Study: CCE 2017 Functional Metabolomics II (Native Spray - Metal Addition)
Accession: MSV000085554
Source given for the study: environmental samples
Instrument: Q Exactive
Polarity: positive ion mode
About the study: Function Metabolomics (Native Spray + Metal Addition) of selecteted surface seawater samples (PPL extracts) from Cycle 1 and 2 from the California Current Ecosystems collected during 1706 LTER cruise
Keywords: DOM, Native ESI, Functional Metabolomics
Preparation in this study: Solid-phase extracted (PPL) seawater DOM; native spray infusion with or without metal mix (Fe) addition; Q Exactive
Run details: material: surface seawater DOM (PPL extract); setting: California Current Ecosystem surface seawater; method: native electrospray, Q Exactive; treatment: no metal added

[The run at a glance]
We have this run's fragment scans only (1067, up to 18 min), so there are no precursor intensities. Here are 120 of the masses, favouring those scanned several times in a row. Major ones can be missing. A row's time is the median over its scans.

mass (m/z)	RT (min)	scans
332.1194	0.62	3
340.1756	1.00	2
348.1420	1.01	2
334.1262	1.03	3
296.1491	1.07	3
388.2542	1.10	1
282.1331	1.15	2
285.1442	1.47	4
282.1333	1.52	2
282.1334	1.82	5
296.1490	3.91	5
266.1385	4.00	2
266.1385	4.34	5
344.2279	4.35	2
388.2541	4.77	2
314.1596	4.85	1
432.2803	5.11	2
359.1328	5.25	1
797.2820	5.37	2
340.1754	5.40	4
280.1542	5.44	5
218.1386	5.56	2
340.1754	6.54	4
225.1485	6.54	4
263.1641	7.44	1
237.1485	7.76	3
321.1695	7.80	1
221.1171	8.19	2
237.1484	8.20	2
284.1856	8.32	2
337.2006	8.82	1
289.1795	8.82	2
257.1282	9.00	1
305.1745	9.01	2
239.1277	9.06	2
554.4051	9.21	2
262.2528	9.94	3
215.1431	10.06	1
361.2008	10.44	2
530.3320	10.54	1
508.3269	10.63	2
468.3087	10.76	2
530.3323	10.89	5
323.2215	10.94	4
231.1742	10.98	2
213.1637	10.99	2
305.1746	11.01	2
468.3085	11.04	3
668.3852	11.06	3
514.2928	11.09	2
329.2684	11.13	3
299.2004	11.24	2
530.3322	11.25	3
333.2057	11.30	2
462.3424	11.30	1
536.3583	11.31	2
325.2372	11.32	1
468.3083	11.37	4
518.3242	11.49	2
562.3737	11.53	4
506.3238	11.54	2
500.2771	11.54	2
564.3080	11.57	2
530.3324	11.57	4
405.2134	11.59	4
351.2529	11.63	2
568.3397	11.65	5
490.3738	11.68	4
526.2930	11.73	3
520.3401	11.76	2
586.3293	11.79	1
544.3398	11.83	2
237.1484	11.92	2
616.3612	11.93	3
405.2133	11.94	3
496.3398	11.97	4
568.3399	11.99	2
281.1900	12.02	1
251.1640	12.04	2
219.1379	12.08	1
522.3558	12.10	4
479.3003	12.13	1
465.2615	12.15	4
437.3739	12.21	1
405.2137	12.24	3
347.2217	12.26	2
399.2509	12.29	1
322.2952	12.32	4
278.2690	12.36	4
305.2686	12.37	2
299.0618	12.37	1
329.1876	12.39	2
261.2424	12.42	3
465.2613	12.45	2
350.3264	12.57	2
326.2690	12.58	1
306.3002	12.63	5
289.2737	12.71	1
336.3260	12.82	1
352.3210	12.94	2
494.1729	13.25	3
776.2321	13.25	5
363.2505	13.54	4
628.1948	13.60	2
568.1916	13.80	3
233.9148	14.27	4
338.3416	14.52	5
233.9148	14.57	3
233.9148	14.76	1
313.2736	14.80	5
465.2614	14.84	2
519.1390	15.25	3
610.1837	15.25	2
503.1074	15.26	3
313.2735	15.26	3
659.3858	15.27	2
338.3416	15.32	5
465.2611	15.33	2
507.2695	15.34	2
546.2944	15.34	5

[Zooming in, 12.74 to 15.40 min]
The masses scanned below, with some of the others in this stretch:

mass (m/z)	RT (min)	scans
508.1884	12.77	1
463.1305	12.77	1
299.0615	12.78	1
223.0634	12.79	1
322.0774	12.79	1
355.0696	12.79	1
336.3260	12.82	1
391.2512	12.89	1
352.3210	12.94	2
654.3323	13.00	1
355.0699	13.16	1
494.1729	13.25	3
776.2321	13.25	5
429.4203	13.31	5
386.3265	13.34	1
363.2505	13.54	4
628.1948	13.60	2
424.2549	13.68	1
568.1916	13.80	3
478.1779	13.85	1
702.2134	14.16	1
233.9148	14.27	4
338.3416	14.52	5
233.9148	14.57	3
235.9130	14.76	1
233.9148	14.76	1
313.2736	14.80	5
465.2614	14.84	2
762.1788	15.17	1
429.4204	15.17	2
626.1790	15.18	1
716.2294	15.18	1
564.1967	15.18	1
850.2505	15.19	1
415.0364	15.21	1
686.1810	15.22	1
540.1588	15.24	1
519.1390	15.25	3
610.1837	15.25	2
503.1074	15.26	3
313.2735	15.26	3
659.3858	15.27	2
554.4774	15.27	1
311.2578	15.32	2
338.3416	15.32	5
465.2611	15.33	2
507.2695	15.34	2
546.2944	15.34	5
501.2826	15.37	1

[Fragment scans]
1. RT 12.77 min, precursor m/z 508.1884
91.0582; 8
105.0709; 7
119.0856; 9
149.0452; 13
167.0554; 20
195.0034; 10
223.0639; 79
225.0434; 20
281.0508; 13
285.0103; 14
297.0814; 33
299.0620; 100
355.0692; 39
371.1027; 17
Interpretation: By mass alone: 149.0452 C5H9O5+, 119.0856 C9H11+.

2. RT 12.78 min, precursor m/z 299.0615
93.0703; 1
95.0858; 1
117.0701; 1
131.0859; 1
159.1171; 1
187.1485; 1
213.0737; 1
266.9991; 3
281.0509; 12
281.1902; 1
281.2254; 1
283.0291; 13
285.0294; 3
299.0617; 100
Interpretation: Reads as metal adduct ion. This scan alone may not settle the call.

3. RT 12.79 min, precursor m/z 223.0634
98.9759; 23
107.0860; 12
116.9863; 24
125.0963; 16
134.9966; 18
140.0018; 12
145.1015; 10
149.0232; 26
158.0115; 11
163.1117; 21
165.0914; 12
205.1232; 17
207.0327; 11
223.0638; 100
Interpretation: By mass alone: 125.0963 C8H13O+, 107.0860 C8H11+.

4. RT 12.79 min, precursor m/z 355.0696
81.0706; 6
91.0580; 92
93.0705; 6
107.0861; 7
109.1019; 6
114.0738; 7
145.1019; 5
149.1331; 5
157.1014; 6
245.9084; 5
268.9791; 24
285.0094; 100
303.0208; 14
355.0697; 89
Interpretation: By mass alone: 149.1331 C11H17+, 145.1019 C11H13+, 109.1019 C8H13+, 107.0861 C8H11+, 93.0705 C7H9+, 81.0706 C6H9+.

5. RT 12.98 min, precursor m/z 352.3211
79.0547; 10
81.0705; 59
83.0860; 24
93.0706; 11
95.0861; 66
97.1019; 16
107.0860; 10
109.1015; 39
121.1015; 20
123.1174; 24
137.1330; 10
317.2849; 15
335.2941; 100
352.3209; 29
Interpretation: The ion is C22H42NO2+.
Fragment ions: 79.0547: C6H7+; 81.0705: C6H9+; 83.0860: C6H11+; 93.0706: C7H9+; 95.0861: C7H11+; 97.1019: C7H13+; 107.0860: C8H11+; 109.1015: C8H13+; 123.1174: C9H15+; 137.1330: C10H17+; 317.2849: C22H37O+ (loss of H2O + NH3); 352.3209: C22H42NO2+ (precursor)

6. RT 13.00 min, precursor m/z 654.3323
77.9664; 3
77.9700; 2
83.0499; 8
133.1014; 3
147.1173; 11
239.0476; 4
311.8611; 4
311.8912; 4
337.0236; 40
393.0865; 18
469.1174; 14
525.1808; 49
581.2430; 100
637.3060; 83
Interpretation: Tentatively CC(C)(C)c1ccc(OP2(=O)OCC3(CO2)COP(=O)(Oc2ccc(C(C)(C)C)cc2C(C)(C)C)OC3)c(C(C)(C)C)c1 (C33H50O8P2, [M+NH4]+). Likely class: Organic phosphoric acids and derivatives.
Chance of each structure for C33H50O8P2 [M+NH4]+: CC(C)(C)c1ccc(OP2(=O)OCC3(CO2)COP(=O)(Oc2ccc(C(C)(C)C)cc2C(C)(C)C)OC3)c(C(C)(C)C)c1: 0.66; other: 0.34
Fragment ions: 83.0499: C5H7O+; 147.1173: C11H15+; 239.0476: C11H12O4P+; 337.0236: C11H15O8P2+; 393.0865: C15H23O8P2+; 469.1174: C21H27O8P2+; 525.1808: C25H35O8P2+; 581.2430: C29H43O8P2+ (loss of C4H11N); 637.3060: C33H51O8P2+ (loss of NH3)

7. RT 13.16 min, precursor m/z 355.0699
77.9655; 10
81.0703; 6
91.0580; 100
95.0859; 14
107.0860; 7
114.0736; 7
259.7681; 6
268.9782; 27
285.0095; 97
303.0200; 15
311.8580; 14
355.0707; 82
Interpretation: By mass alone: 107.0860 C8H11+, 95.0859 C7H11+, 81.0703 C6H9+.

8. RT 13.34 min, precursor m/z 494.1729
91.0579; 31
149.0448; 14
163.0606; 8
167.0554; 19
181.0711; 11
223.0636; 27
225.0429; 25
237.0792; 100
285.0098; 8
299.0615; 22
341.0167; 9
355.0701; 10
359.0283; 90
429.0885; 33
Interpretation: Reads as siloxane background ion.

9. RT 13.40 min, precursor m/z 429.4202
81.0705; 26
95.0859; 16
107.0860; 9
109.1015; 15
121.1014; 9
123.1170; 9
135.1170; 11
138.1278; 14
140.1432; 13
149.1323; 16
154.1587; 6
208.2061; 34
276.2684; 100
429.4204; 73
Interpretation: The ion is C29H53N2+.
Fragment ions: 81.0705: C6H9+; 95.0859: C7H11+; 107.0860: C8H11+; 109.1015: C8H13+; 123.1170: C9H15+; 135.1170: C10H15+; 138.1278: C9H16N+; 140.1432: C9H18N+; 149.1323: C11H17+; 154.1587: C10H20N+; 208.2061: C14H26N+; 429.4204: C29H53N2+ (precursor)

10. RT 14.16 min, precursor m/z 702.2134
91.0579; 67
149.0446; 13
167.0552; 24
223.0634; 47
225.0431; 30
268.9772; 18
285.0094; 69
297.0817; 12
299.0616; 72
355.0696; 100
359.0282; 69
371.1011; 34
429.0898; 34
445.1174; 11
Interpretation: Reads as siloxane background ion.

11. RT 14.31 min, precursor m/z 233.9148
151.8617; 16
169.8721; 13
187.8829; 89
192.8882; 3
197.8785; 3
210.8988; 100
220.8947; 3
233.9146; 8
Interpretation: Reads as inorganic or metal-containing ion.

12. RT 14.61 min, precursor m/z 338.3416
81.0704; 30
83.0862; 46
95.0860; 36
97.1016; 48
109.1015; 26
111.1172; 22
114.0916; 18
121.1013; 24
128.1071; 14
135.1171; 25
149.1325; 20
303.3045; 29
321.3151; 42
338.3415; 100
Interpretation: C22H44NO+; most likely C22H43NO as [M+H]+. No structure assigned.
Fragment ions: 81.0704: C6H9+; 83.0862: C6H11+; 95.0860: C7H11+; 97.1016: C7H13+; 109.1015: C8H13+; 111.1172: C8H15+; 114.0916: C6H12NO+; 128.1071: C7H14NO+; 135.1171: C10H15+; 149.1325: C11H17+; 303.3045: C22H39+ (loss of H2O + NH3); 321.3151: C22H41O+ (loss of NH3); 338.3415: C22H44NO+ (precursor)

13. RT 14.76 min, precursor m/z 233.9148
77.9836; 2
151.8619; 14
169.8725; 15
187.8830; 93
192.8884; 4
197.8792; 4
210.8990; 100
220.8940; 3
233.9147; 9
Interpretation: Reads as inorganic or metal-containing ion.

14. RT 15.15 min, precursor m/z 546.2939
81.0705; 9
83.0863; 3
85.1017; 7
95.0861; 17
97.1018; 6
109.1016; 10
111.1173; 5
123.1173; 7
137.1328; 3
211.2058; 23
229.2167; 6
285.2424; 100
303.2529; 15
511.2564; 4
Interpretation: Tentatively the lipid SQMG 14:0 (C23H44O11S, [M+NH4]+).
Fragment ions: 81.0705: C6H9+; 85.1017: C6H13+; 95.0861: C7H11+; 97.1018: C7H13+; 109.1016: C8H13+; 111.1173: C8H15+; 123.1173: C9H15+; 211.2058: C14H27O+; 229.2167: C14H29O2+; 285.2424: C17H33O3+; 303.2529: C17H35O4+

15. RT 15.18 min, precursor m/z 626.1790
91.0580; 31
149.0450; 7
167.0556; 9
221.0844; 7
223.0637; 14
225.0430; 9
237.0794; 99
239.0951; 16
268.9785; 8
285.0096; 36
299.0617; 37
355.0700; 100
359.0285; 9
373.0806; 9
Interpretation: Reads as siloxane background ion.

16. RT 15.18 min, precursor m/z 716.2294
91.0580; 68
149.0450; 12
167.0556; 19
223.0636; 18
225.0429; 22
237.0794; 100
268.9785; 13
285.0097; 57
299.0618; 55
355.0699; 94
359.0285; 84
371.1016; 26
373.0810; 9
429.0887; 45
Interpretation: Reads as siloxane background ion.

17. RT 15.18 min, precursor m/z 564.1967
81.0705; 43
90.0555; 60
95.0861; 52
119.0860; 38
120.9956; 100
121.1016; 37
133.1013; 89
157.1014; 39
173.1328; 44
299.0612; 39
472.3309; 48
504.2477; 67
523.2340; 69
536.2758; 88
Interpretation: By mass alone: 173.1328 C13H17+, 157.1014 C12H13+, 133.1013 C10H13+, 119.0860 C9H11+, 95.0861 C7H11+, 90.0555 C3H8NO2+, 81.0705 C6H9+.

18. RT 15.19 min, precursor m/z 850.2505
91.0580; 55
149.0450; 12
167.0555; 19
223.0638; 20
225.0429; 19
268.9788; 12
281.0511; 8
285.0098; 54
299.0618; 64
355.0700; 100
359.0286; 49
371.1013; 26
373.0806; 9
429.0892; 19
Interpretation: Reads as siloxane background ion.

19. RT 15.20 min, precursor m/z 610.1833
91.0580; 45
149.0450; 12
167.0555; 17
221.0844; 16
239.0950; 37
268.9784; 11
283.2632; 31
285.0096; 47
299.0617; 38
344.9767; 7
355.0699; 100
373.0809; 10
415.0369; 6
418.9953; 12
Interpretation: Reads as siloxane background ion.

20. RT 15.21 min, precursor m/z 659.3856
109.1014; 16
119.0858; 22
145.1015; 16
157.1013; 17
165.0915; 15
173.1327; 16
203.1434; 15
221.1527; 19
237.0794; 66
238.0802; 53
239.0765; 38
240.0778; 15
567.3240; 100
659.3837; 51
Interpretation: By mass alone: 173.1327 C13H17+, 157.1013 C12H13+, 145.1015 C11H13+, 119.0858 C9H11+, 109.1014 C8H13+.

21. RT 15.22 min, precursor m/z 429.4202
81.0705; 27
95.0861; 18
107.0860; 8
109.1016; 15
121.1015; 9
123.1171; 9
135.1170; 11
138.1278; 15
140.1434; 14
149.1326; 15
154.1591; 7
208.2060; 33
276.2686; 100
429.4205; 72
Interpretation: Tentatively CC(C)=CCNCCCCN(CC=C(C)C)CC1C(C)=CCC2C(C)(C)CCCC12C or a related isomer (C29H52N2, [M+H]+).
Chance of each structure for C29H52N2 [M+H]+: CC(C)=CCNCCCCN(CC=C(C)C)CC1C(C)=CCC2C(C)(C)CCCC12C: 0.19; CC(C)=CCCC(C)=CCCC(C)=CCNCCCCNCC=C(C)CCC=C(C)C (in silico): 0.10; other: 0.71
Fragment ions: 81.0705: C6H9+; 95.0861: C7H11+; 107.0860: C8H11+; 109.1016: C8H13+; 123.1171: C9H15+; 135.1170: C10H15+; 138.1278: C9H16N+; 140.1434: C9H18N+; 149.1326: C11H17+; 154.1591: C10H20N+; 208.2060: C14H26N+; 276.2686: C19H34N+; 429.4205: C29H53N2+ (precursor)

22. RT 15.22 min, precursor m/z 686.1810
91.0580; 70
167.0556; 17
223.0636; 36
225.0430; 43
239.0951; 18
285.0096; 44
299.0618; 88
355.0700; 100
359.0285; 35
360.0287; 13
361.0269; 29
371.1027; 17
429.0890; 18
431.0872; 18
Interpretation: Unassigned.

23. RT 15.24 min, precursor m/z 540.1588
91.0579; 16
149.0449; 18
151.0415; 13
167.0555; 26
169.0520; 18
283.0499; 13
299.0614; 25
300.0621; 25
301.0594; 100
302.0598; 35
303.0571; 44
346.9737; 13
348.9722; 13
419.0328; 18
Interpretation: By mass alone: 149.0449 C5H9O5+.

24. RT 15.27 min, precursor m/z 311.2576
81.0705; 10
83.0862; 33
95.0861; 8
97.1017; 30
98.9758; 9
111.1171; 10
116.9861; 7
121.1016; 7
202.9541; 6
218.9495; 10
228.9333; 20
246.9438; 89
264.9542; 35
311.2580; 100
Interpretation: Tentative composition C19H35O3+. This scan alone may not settle the call.

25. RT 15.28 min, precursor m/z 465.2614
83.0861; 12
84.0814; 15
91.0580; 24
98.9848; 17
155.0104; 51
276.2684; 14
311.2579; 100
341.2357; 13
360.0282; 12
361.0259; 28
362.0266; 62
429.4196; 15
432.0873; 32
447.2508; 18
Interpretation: By mass alone: 84.0814 C5H10N+, 83.0861 C6H11+.

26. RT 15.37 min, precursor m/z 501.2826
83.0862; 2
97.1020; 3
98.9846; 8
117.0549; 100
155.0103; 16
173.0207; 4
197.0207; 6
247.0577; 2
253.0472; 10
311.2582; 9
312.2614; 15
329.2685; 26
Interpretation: Tentatively the lipid LPG 16:0;O (C22H45O10P, [M+H]+).
Fragment ions: 98.9846: H4O4P+; 117.0549: C5H9O3+; 155.0103: C3H8O5P+; 173.0207: C3H10O6P+; 197.0207: C5H10O6P+; 253.0472: C8H14O7P+; 311.2582: C19H35O3+; 329.2685: C19H37O4+

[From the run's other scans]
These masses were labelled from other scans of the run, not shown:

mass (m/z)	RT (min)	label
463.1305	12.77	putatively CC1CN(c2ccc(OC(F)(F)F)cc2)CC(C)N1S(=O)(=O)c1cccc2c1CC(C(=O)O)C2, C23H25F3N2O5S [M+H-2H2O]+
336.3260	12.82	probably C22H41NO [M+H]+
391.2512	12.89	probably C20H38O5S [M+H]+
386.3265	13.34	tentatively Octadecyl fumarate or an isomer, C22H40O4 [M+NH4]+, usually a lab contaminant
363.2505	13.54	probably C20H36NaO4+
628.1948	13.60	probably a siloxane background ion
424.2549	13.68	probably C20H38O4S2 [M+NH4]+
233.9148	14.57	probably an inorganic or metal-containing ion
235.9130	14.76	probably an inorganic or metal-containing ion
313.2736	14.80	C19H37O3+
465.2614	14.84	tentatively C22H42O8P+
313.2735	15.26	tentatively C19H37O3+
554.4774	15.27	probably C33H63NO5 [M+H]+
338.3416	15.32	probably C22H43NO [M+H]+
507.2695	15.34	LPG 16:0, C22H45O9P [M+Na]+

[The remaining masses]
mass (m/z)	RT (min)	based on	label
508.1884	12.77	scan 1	no label
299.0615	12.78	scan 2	probably a metal adduct ion
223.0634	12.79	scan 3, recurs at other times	no label (perhaps background, or a peak's tail)
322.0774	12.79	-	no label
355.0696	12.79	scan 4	no label
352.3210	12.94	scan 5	C22H42NO2+
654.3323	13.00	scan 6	tentatively CC(C)(C)c1ccc(OP2(=O)OCC3(CO2)COP(=O)(Oc2ccc(C(C)(C)C)cc2C(C)(C)C)OC3)c(C(C)(C)C)c1, C33H50O8P2 [M+NH4]+, usually a lab contaminant
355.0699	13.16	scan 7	no label
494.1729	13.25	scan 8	probably a siloxane background ion
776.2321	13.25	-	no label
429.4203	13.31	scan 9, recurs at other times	C29H53N2+ (perhaps background, or a peak's tail)
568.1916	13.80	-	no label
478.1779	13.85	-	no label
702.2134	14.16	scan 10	probably a siloxane background ion
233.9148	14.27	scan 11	probably an inorganic or metal-containing ion
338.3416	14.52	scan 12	probably C22H43NO [M+H]+
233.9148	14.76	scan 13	probably an inorganic or metal-containing ion
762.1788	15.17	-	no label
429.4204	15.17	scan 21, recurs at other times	tentatively CC(C)=CCNCCCCN(CC=C(C)C)CC1C(C)=CCC2C(C)(C)CCCC12C or an isomer, C29H52N2 [M+H]+ (perhaps background, or a peak's tail)
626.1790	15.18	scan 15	probably a siloxane background ion
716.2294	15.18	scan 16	probably a siloxane background ion
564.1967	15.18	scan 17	no label
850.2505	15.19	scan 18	probably a siloxane background ion
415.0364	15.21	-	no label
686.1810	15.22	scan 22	no label
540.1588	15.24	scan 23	no label
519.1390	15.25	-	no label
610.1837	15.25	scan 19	probably a siloxane background ion
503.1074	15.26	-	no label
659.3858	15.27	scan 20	no label
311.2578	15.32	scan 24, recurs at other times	tentatively C19H35O3+ (perhaps background, or a peak's tail)
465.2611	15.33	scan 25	no label
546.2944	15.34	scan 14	tentatively SQMG 14:0, C23H44O11S [M+NH4]+
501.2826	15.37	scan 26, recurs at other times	tentatively LPG 16:0;O, C22H45O10P [M+H]+ (perhaps background, or a peak's tail)